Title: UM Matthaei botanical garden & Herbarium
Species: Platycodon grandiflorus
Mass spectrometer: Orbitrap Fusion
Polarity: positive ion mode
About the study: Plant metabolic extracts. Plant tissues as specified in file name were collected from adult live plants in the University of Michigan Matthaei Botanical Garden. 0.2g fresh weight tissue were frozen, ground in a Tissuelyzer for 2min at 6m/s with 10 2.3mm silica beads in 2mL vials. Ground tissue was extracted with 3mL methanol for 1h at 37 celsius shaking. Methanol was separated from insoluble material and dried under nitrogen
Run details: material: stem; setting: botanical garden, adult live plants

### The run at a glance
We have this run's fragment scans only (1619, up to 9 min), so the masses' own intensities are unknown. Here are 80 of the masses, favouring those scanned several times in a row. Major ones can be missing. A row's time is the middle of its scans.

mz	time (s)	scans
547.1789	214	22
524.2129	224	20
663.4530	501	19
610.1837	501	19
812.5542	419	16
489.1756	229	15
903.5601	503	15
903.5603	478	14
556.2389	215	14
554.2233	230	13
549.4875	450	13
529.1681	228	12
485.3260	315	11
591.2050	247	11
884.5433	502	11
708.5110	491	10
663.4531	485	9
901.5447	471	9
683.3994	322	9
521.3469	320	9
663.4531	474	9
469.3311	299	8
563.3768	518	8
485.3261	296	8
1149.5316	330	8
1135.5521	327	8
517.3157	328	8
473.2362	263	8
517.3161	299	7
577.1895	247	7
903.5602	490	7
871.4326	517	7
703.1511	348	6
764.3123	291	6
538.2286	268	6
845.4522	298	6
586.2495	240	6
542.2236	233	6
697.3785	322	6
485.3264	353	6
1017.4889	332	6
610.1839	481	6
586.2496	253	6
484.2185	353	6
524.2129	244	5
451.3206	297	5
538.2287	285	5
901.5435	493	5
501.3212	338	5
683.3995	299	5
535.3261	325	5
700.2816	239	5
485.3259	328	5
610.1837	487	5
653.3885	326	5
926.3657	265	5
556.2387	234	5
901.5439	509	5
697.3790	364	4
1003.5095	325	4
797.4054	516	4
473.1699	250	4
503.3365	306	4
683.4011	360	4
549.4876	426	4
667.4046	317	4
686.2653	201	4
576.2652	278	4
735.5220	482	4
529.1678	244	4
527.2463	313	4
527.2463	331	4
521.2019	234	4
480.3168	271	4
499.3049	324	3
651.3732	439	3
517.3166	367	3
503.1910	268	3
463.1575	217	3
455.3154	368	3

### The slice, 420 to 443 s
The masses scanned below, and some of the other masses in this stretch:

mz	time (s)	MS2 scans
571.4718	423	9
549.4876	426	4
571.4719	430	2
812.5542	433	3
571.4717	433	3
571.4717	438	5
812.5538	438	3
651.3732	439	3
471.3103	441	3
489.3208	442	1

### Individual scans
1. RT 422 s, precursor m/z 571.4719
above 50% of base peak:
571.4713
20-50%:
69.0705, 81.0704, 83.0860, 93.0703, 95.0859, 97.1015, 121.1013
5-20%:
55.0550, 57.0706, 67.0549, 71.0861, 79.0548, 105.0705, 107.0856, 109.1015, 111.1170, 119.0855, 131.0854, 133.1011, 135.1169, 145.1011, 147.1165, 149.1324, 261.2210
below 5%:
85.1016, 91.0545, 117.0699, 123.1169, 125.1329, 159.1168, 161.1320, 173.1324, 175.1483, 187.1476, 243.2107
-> Composition C37H63O4+; not identified further. (p = 0.99). Class: Glycerolipids.
Peak formulas, by exact mass:
  571.4713: C37H63O4+ (precursor)
  261.2210: C18H29O+
  243.2107: C18H27+
  187.1476: C14H19+
  175.1483: C13H19+
  173.1324: C13H17+
  161.1320: C12H17+
  159.1168: C12H15+
  149.1324: C11H17+
  147.1165: C11H15+
  145.1011: C11H13+
  135.1169: C10H15+
  133.1011: C10H13+
  131.0854: C10H11+
  125.1329: C9H17+
  123.1169: C9H15+
  121.1013: C9H13+
  119.0855: C9H11+
  117.0699: C9H9+
  111.1170: C8H15+
  109.1015: C8H13+
  107.0856: C8H11+
  105.0705: C8H9+
  97.1015: C7H13+
  95.0859: C7H11+
  93.0703: C7H9+
  91.0545: C7H7+
  85.1016: C6H13+
  83.0860: C6H11+
  81.0704: C6H9+
  79.0548: C6H7+
  71.0861: C5H11+
  69.0705: C5H9+
  67.0549: C5H7+
  57.0706: C4H9+
  55.0550: C4H7+

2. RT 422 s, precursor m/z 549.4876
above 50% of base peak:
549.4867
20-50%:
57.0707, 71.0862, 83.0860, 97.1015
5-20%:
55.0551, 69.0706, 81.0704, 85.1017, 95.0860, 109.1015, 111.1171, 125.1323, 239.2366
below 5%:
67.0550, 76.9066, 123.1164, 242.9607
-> Composition C35H65O4+; not identified further. (p = 0.97).
Peak formulas, by exact mass:
  549.4867: C35H65O4+ (precursor)
  239.2366: C16H31O+
  125.1323: C9H17+
  123.1164: C9H15+
  111.1171: C8H15+
  109.1015: C8H13+
  97.1015: C7H13+
  95.0860: C7H11+
  85.1017: C6H13+
  83.0860: C6H11+
  81.0704: C6H9+
  71.0862: C5H11+
  69.0706: C5H9+
  67.0550: C5H7+
  57.0707: C4H9+
  55.0551: C4H7+

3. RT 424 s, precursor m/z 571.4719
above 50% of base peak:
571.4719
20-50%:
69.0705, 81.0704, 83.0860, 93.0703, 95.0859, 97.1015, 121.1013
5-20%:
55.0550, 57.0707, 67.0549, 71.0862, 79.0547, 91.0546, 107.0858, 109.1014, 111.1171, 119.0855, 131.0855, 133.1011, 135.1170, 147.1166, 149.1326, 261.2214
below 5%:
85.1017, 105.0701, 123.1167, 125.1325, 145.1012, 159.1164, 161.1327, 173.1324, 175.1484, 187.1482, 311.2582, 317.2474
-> Composition C37H63O4+; not identified further. (p = 0.99). Class: Glycerolipids.
Peak formulas, by exact mass:
  571.4719: C37H63O4+ (precursor)
  317.2474: C21H33O2+
  311.2582: C19H35O3+
  261.2214: C18H29O+
  187.1482: C14H19+
  175.1484: C13H19+
  173.1324: C13H17+
  161.1327: C12H17+
  159.1164: C12H15+
  149.1326: C11H17+
  147.1166: C11H15+
  145.1012: C11H13+
  135.1170: C10H15+
  133.1011: C10H13+
  131.0855: C10H11+
  125.1325: C9H17+
  123.1167: C9H15+
  121.1013: C9H13+
  119.0855: C9H11+
  111.1171: C8H15+
  109.1014: C8H13+
  107.0858: C8H11+
  105.0701: C8H9+
  97.1015: C7H13+
  95.0859: C7H11+
  93.0703: C7H9+
  91.0546: C7H7+
  85.1017: C6H13+
  83.0860: C6H11+
  81.0704: C6H9+
  79.0547: C6H7+
  71.0862: C5H11+
  69.0705: C5H9+
  67.0549: C5H7+
  57.0707: C4H9+
  55.0550: C4H7+

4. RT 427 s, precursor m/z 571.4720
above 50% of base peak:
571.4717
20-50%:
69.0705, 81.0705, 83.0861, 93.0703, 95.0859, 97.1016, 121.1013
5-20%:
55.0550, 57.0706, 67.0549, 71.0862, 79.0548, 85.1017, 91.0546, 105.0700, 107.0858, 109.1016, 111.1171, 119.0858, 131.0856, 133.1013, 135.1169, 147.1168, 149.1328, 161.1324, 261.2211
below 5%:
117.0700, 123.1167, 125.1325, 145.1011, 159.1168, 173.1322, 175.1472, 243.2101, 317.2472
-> Composition C37H63O4+; not identified further. (p = 0.99). Class: Glycerolipids.
Peak formulas, by exact mass:
  571.4717: C37H63O4+ (precursor)
  317.2472: C21H33O2+
  261.2211: C18H29O+
  243.2101: C18H27+
  175.1472: C13H19+
  173.1322: C13H17+
  161.1324: C12H17+
  159.1168: C12H15+
  149.1328: C11H17+
  147.1168: C11H15+
  145.1011: C11H13+
  135.1169: C10H15+
  133.1013: C10H13+
  131.0856: C10H11+
  125.1325: C9H17+
  123.1167: C9H15+
  121.1013: C9H13+
  119.0858: C9H11+
  117.0700: C9H9+
  111.1171: C8H15+
  109.1016: C8H13+
  107.0858: C8H11+
  105.0700: C8H9+
  97.1016: C7H13+
  95.0859: C7H11+
  93.0703: C7H9+
  91.0546: C7H7+
  85.1017: C6H13+
  83.0861: C6H11+
  81.0705: C6H9+
  79.0548: C6H7+
  71.0862: C5H11+
  69.0705: C5H9+
  67.0549: C5H7+
  57.0706: C4H9+
  55.0550: C4H7+

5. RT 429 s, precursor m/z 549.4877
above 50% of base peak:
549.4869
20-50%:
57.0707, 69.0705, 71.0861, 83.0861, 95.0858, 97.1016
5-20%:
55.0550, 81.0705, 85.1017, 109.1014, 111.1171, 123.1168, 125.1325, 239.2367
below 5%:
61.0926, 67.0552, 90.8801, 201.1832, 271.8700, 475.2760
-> Composition C35H65O4+; not identified further. (p = 0.97).
Peak formulas, by exact mass:
  549.4869: C35H65O4+ (precursor)
  239.2367: C16H31O+
  125.1325: C9H17+
  123.1168: C9H15+
  111.1171: C8H15+
  109.1014: C8H13+
  97.1016: C7H13+
  95.0858: C7H11+
  85.1017: C6H13+
  83.0861: C6H11+
  81.0705: C6H9+
  71.0861: C5H11+
  69.0705: C5H9+
  67.0552: C5H7+
  57.0707: C4H9+
  55.0550: C4H7+

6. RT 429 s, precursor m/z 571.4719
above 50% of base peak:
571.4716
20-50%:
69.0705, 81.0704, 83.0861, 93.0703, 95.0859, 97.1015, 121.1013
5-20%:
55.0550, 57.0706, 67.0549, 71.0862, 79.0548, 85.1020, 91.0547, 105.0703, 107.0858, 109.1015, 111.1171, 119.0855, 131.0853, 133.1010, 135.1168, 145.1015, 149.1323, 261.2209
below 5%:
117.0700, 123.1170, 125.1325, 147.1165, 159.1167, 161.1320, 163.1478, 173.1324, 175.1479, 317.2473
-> Composition C37H63O4+; not identified further. (p = 0.99). Class: Glycerolipids.
Peak formulas, by exact mass:
  571.4716: C37H63O4+ (precursor)
  317.2473: C21H33O2+
  261.2209: C18H29O+
  175.1479: C13H19+
  173.1324: C13H17+
  163.1478: C12H19+
  161.1320: C12H17+
  159.1167: C12H15+
  149.1323: C11H17+
  147.1165: C11H15+
  145.1015: C11H13+
  135.1168: C10H15+
  133.1010: C10H13+
  131.0853: C10H11+
  125.1325: C9H17+
  123.1170: C9H15+
  121.1013: C9H13+
  119.0855: C9H11+
  117.0700: C9H9+
  111.1171: C8H15+
  109.1015: C8H13+
  107.0858: C8H11+
  105.0703: C8H9+
  97.1015: C7H13+
  95.0859: C7H11+
  93.0703: C7H9+
  91.0547: C7H7+
  85.1020: C6H13+
  83.0861: C6H11+
  81.0704: C6H9+
  79.0548: C6H7+
  71.0862: C5H11+
  69.0705: C5H9+
  67.0549: C5H7+
  57.0706: C4H9+
  55.0550: C4H7+

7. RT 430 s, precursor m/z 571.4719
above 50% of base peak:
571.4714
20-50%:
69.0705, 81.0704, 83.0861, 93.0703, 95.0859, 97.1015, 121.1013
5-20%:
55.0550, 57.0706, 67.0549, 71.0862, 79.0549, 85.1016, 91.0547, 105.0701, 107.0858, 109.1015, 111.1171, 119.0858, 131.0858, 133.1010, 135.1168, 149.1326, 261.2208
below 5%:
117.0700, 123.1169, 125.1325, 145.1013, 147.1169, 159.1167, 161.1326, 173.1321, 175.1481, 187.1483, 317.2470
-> Composition C37H63O4+; not identified further. (p = 0.99). Class: Glycerolipids.
Peak formulas, by exact mass:
  571.4714: C37H63O4+ (precursor)
  317.2470: C21H33O2+
  261.2208: C18H29O+
  187.1483: C14H19+
  175.1481: C13H19+
  173.1321: C13H17+
  161.1326: C12H17+
  159.1167: C12H15+
  149.1326: C11H17+
  147.1169: C11H15+
  145.1013: C11H13+
  135.1168: C10H15+
  133.1010: C10H13+
  131.0858: C10H11+
  125.1325: C9H17+
  123.1169: C9H15+
  121.1013: C9H13+
  119.0858: C9H11+
  117.0700: C9H9+
  111.1171: C8H15+
  109.1015: C8H13+
  107.0858: C8H11+
  105.0701: C8H9+
  97.1015: C7H13+
  95.0859: C7H11+
  93.0703: C7H9+
  91.0547: C7H7+
  85.1016: C6H13+
  83.0861: C6H11+
  81.0704: C6H9+
  79.0549: C6H7+
  71.0862: C5H11+
  69.0705: C5H9+
  67.0549: C5H7+
  57.0706: C4H9+
  55.0550: C4H7+

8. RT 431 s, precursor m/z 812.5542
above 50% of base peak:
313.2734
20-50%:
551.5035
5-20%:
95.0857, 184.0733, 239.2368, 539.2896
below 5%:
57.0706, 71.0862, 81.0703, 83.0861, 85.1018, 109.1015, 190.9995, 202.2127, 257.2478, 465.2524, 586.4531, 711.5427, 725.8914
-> Fragments are those of a sulfoquinovosyldiacylglycerol. Mass fits SQDG 16:0_16:0, C41H78O12S, as [M+NH4]+.
Peak formulas, by exact mass:
  551.5035: C35H67O4+
  539.2896: C25H47O10S+
  313.2734: C19H37O3+
  239.2368: C16H31O+
  95.0857: C7H11+
  83.0861: C6H11+
  71.0862: C5H11+

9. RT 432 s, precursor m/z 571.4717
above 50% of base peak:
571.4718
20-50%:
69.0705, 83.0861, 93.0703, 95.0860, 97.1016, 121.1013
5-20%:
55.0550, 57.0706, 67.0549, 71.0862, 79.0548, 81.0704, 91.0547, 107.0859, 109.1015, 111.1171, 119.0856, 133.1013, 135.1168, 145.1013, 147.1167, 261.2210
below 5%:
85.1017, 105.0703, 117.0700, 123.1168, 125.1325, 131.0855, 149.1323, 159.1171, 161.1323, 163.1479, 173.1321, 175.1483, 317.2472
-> Composition C37H63O4+; not identified further. (p = 0.99). Class: Glycerolipids.
Peak formulas, by exact mass:
  571.4718: C37H63O4+ (precursor)
  317.2472: C21H33O2+
  261.2210: C18H29O+
  175.1483: C13H19+
  173.1321: C13H17+
  163.1479: C12H19+
  161.1323: C12H17+
  159.1171: C12H15+
  149.1323: C11H17+
  147.1167: C11H15+
  145.1013: C11H13+
  135.1168: C10H15+
  133.1013: C10H13+
  131.0855: C10H11+
  125.1325: C9H17+
  123.1168: C9H15+
  121.1013: C9H13+
  119.0856: C9H11+
  117.0700: C9H9+
  111.1171: C8H15+
  109.1015: C8H13+
  107.0859: C8H11+
  105.0703: C8H9+
  97.1016: C7H13+
  95.0860: C7H11+
  93.0703: C7H9+
  91.0547: C7H7+
  85.1017: C6H13+
  83.0861: C6H11+
  81.0704: C6H9+
  79.0548: C6H7+
  71.0862: C5H11+
  69.0705: C5H9+
  67.0549: C5H7+
  57.0706: C4H9+
  55.0550: C4H7+

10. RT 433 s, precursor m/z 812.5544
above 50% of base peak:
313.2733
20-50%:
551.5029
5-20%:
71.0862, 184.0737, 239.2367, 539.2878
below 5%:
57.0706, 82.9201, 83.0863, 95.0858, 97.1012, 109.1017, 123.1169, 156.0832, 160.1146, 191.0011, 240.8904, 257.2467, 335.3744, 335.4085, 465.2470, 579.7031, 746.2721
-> [M+NH4]+ of SQDG 16:0_16:0, C41H78O12S (rule-based lipid annotation).
Peak formulas, by exact mass:
  551.5029: C35H67O4+
  539.2878: C25H47O10S+
  313.2733: C19H37O3+
  257.2467: C16H33O2+
  239.2367: C16H31O+
  95.0858: C7H11+
  71.0862: C5H11+

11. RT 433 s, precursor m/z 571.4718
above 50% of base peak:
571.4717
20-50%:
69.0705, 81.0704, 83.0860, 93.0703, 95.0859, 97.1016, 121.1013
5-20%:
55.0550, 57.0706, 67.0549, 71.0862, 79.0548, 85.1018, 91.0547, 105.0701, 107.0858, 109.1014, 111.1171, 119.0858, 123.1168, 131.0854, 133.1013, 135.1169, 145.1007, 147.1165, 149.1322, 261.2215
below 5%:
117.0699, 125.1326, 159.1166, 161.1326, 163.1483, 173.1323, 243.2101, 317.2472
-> Composition C37H63O4+; not identified further. (p = 0.99). Class: Glycerolipids.
Peak formulas, by exact mass:
  571.4717: C37H63O4+ (precursor)
  317.2472: C21H33O2+
  261.2215: C18H29O+
  243.2101: C18H27+
  173.1323: C13H17+
  163.1483: C12H19+
  161.1326: C12H17+
  159.1166: C12H15+
  149.1322: C11H17+
  147.1165: C11H15+
  145.1007: C11H13+
  135.1169: C10H15+
  133.1013: C10H13+
  131.0854: C10H11+
  125.1326: C9H17+
  123.1168: C9H15+
  121.1013: C9H13+
  119.0858: C9H11+
  117.0699: C9H9+
  111.1171: C8H15+
  109.1014: C8H13+
  107.0858: C8H11+
  105.0701: C8H9+
  97.1016: C7H13+
  95.0859: C7H11+
  93.0703: C7H9+
  91.0547: C7H7+
  85.1018: C6H13+
  83.0860: C6H11+
  81.0704: C6H9+
  79.0548: C6H7+
  71.0862: C5H11+
  69.0705: C5H9+
  67.0549: C5H7+
  57.0706: C4H9+
  55.0550: C4H7+

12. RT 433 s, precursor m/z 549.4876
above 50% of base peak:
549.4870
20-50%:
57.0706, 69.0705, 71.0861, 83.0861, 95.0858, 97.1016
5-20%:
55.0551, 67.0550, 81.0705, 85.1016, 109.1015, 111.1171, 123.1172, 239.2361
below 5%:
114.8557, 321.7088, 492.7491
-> Composition C35H65O4+; not identified further. (p = 0.97).
Peak formulas, by exact mass:
  549.4870: C35H65O4+ (precursor)
  239.2361: C16H31O+
  123.1172: C9H15+
  111.1171: C8H15+
  109.1015: C8H13+
  97.1016: C7H13+
  95.0858: C7H11+
  85.1016: C6H13+
  83.0861: C6H11+
  81.0705: C6H9+
  71.0861: C5H11+
  69.0705: C5H9+
  67.0550: C5H7+
  57.0706: C4H9+
  55.0551: C4H7+

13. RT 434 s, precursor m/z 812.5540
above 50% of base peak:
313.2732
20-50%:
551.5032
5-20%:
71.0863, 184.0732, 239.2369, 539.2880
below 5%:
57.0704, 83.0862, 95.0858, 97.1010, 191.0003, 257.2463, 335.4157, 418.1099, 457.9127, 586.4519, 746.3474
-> Lipid: SQDG 16:0_16:0 (C41H78O12S, [M+NH4]+).
Peak formulas, by exact mass:
  551.5032: C35H67O4+
  539.2880: C25H47O10S+
  313.2732: C19H37O3+
  239.2369: C16H31O+
  83.0862: C6H11+
  71.0863: C5H11+

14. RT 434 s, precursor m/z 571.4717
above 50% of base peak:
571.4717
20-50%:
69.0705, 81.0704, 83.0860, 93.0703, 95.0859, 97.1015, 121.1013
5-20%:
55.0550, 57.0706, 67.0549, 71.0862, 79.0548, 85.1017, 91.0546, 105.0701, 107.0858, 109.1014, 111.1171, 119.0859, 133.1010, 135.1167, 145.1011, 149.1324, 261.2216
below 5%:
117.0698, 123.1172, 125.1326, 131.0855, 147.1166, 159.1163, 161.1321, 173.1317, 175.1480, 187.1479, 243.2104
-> Composition C37H63O4+; not identified further. (p = 0.99). Class: Glycerolipids.
Peak formulas, by exact mass:
  571.4717: C37H63O4+ (precursor)
  261.2216: C18H29O+
  243.2104: C18H27+
  187.1479: C14H19+
  175.1480: C13H19+
  173.1317: C13H17+
  161.1321: C12H17+
  159.1163: C12H15+
  149.1324: C11H17+
  147.1166: C11H15+
  145.1011: C11H13+
  135.1167: C10H15+
  133.1010: C10H13+
  131.0855: C10H11+
  125.1326: C9H17+
  123.1172: C9H15+
  121.1013: C9H13+
  119.0859: C9H11+
  117.0698: C9H9+
  111.1171: C8H15+
  109.1014: C8H13+
  107.0858: C8H11+
  105.0701: C8H9+
  97.1015: C7H13+
  95.0859: C7H11+
  93.0703: C7H9+
  91.0546: C7H7+
  85.1017: C6H13+
  83.0860: C6H11+
  81.0704: C6H9+
  79.0548: C6H7+
  71.0862: C5H11+
  69.0705: C5H9+
  67.0549: C5H7+
  57.0706: C4H9+
  55.0550: C4H7+

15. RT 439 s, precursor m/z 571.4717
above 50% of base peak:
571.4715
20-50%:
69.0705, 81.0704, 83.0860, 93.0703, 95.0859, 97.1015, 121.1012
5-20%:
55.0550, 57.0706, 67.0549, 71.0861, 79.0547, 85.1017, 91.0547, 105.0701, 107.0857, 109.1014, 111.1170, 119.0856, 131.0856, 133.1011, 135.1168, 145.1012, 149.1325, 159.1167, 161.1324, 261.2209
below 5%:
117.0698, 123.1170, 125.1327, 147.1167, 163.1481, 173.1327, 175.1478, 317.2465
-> Composition C35H64NaO4+; not identified further. Another ion of the same compound would help confirm this. (p = 0.95).
Peak formulas, by exact mass:
  571.4715: C35H64NaO4+ (precursor)
  261.2209: C18H29O+
  175.1478: C13H19+
  173.1327: C13H17+
  163.1481: C12H19+
  161.1324: C12H17+
  159.1167: C12H15+
  149.1325: C11H17+
  147.1167: C11H15+
  145.1012: C11H13+
  135.1168: C10H15+
  133.1011: C10H13+
  131.0856: C10H11+
  125.1327: C9H17+
  123.1170: C9H15+
  121.1012: C9H13+
  119.0856: C9H11+
  117.0698: C9H9+
  111.1170: C8H15+
  109.1014: C8H13+
  107.0857: C8H11+
  105.0701: C8H9+
  97.1015: C7H13+
  95.0859: C7H11+
  93.0703: C7H9+
  91.0547: C7H7+
  85.1017: C6H13+
  83.0860: C6H11+
  81.0704: C6H9+
  79.0547: C6H7+
  71.0861: C5H11+
  69.0705: C5H9+
  67.0549: C5H7+
  57.0706: C4H9+
  55.0550: C4H7+

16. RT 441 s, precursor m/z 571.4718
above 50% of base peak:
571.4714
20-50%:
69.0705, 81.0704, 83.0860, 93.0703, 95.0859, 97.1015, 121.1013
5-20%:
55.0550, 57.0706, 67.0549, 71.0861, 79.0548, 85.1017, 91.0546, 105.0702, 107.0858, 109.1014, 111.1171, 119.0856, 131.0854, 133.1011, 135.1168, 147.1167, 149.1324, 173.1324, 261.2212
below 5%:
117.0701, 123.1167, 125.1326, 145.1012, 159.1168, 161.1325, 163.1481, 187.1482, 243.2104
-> Composition C35H64NaO4+; not identified further. Another ion of the same compound would help confirm this. (p = 0.97).
Peak formulas, by exact mass:
  571.4714: C35H64NaO4+ (precursor)
  261.2212: C18H29O+
  243.2104: C18H27+
  187.1482: C14H19+
  173.1324: C13H17+
  163.1481: C12H19+
  161.1325: C12H17+
  159.1168: C12H15+
  149.1324: C11H17+
  147.1167: C11H15+
  145.1012: C11H13+
  135.1168: C10H15+
  133.1011: C10H13+
  131.0854: C10H11+
  125.1326: C9H17+
  123.1167: C9H15+
  121.1013: C9H13+
  119.0856: C9H11+
  117.0701: C9H9+
  111.1171: C8H15+
  109.1014: C8H13+
  107.0858: C8H11+
  105.0702: C8H9+
  97.1015: C7H13+
  95.0859: C7H11+
  93.0703: C7H9+
  91.0546: C7H7+
  85.1017: C6H13+
  83.0860: C6H11+
  81.0704: C6H9+
  79.0548: C6H7+
  71.0861: C5H11+
  69.0705: C5H9+
  67.0549: C5H7+
  57.0706: C4H9+
  55.0550: C4H7+

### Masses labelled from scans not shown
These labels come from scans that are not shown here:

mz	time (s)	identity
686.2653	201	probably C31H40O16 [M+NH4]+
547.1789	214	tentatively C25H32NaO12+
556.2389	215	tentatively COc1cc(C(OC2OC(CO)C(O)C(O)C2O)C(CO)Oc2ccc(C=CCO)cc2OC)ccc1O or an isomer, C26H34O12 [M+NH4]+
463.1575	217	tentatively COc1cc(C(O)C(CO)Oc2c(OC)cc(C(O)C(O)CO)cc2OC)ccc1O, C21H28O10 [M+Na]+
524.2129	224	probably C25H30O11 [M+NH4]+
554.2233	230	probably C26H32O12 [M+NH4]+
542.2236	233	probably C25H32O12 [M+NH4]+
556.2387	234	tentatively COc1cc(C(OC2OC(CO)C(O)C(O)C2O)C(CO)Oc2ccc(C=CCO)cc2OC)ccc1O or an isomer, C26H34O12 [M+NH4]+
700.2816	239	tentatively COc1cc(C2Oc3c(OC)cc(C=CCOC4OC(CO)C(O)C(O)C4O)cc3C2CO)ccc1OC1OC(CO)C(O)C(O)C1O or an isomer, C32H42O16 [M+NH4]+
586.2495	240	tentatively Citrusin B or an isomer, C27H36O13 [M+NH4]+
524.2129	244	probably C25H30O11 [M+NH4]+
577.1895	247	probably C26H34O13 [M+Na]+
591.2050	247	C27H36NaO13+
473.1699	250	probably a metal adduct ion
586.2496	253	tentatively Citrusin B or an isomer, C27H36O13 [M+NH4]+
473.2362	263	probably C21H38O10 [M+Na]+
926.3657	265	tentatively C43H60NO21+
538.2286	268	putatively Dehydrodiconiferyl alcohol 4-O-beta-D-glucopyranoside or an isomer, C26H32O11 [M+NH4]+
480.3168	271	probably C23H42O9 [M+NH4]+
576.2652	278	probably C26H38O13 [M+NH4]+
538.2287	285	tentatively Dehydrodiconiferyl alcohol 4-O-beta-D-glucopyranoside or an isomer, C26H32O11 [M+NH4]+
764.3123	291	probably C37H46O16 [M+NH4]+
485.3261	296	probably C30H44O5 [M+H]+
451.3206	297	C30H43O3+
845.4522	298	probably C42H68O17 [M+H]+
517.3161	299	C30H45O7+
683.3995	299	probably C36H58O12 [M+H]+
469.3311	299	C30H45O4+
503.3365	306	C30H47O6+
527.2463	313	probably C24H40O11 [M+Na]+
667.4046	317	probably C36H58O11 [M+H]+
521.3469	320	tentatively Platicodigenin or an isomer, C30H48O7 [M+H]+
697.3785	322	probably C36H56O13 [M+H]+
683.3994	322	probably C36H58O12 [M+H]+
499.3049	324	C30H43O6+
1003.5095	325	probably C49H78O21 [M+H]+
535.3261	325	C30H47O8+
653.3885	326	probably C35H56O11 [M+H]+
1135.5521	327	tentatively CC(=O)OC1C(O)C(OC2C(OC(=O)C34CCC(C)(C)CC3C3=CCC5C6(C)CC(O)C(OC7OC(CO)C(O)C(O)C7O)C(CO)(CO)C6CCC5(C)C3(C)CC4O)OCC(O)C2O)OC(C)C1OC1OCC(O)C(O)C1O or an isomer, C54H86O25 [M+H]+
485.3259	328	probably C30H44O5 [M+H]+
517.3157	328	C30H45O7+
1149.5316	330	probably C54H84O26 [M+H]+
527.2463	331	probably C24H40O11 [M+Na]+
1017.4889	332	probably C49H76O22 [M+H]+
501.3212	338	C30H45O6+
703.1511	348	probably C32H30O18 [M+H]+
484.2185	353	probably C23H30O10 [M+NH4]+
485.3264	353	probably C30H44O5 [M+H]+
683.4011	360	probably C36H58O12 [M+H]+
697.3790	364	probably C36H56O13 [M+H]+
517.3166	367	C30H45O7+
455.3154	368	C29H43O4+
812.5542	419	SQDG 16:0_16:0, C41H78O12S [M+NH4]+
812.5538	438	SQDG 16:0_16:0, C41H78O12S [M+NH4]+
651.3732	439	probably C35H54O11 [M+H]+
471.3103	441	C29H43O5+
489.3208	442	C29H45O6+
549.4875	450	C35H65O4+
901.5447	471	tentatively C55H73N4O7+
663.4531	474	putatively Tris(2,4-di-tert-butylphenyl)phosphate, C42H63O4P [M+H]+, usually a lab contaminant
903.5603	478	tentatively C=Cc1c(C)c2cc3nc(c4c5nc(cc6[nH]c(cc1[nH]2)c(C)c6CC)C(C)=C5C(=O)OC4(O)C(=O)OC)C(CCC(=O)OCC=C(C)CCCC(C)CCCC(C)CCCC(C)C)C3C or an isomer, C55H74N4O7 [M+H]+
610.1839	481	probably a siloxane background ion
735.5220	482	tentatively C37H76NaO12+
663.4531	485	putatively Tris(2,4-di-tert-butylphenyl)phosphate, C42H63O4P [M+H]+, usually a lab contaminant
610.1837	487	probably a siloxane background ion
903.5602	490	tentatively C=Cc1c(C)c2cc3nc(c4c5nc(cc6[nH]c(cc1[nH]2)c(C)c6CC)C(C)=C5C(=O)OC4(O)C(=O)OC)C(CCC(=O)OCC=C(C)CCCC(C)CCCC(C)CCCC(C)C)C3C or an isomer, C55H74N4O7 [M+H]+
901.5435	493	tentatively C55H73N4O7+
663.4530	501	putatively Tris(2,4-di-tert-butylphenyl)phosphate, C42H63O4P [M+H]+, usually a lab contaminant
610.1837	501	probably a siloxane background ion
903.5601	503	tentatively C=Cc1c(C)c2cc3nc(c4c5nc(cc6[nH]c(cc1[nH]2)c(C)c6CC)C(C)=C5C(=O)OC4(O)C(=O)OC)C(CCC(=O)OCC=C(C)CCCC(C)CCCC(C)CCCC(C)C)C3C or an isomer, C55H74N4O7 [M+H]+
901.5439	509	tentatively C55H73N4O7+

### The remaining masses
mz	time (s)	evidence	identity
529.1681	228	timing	probably [M+Na]+ of the molecule that gives 524.2129 (C25H30O11)
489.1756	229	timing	probably [M+H-H2O]+ of the molecule that gives 524.2129 (C25H30O11)
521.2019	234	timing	probably [M+H-H2O]+ of the molecule that gives 556.2387 (C26H34O12)
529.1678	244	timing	probably [M+Na]+ of the molecule that gives 524.2129 (C25H30O11)
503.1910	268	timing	probably [M+H-H2O]+ of the molecule that gives 538.2286 (C26H32O11)
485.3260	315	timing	probably [M+H-2H2O]+ of the molecule that gives 521.3469 (tentatively Platicodigenin or an isomer)
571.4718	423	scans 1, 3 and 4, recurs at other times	C37H63O4+ (perhaps background, or a peak's tail)
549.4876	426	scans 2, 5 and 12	C35H65O4+
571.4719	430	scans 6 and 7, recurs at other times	C37H63O4+ (perhaps background, or a peak's tail)
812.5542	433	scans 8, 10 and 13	SQDG 16:0_16:0, C41H78O12S [M+NH4]+
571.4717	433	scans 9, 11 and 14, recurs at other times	C37H63O4+ (perhaps background, or a peak's tail)
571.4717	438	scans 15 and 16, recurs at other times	probably C35H64NaO4+ (perhaps background, or a peak's tail)
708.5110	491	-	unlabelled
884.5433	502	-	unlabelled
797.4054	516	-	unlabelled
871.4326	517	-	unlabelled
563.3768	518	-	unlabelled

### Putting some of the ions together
- At 224 s, 3 masses probably come from one molecule, C25H30O11: 524.2129 [M+NH4]+, 529.1681 [M+Na]+ and 489.1756 [M+H-H2O]+.
- At 234 s, 2 masses probably come from one molecule, tentatively COc1cc(C(OC2OC(CO)C(O)C(O)C2O)C(CO)Oc2ccc(C=CCO)cc2OC)ccc1O or an isomer (C26H34O12): 556.2387 [M+NH4]+ and 521.2019 [M+H-H2O]+.
- At 244 s, 2 masses probably come from one molecule, C25H30O11: 524.2129 [M+NH4]+ and 529.1678 [M+Na]+.
- At 268 s, 2 masses probably come from one molecule, putatively Dehydrodiconiferyl alcohol 4-O-beta-D-glucopyranoside or an isomer (C26H32O11): 538.2286 [M+NH4]+ and 503.1910 [M+H-H2O]+.
- At 320 s, 2 masses probably come from one molecule, tentatively Platicodigenin or an isomer (C30H48O7): 521.3469 [M+H]+ and 485.3260 [M+H-2H2O]+.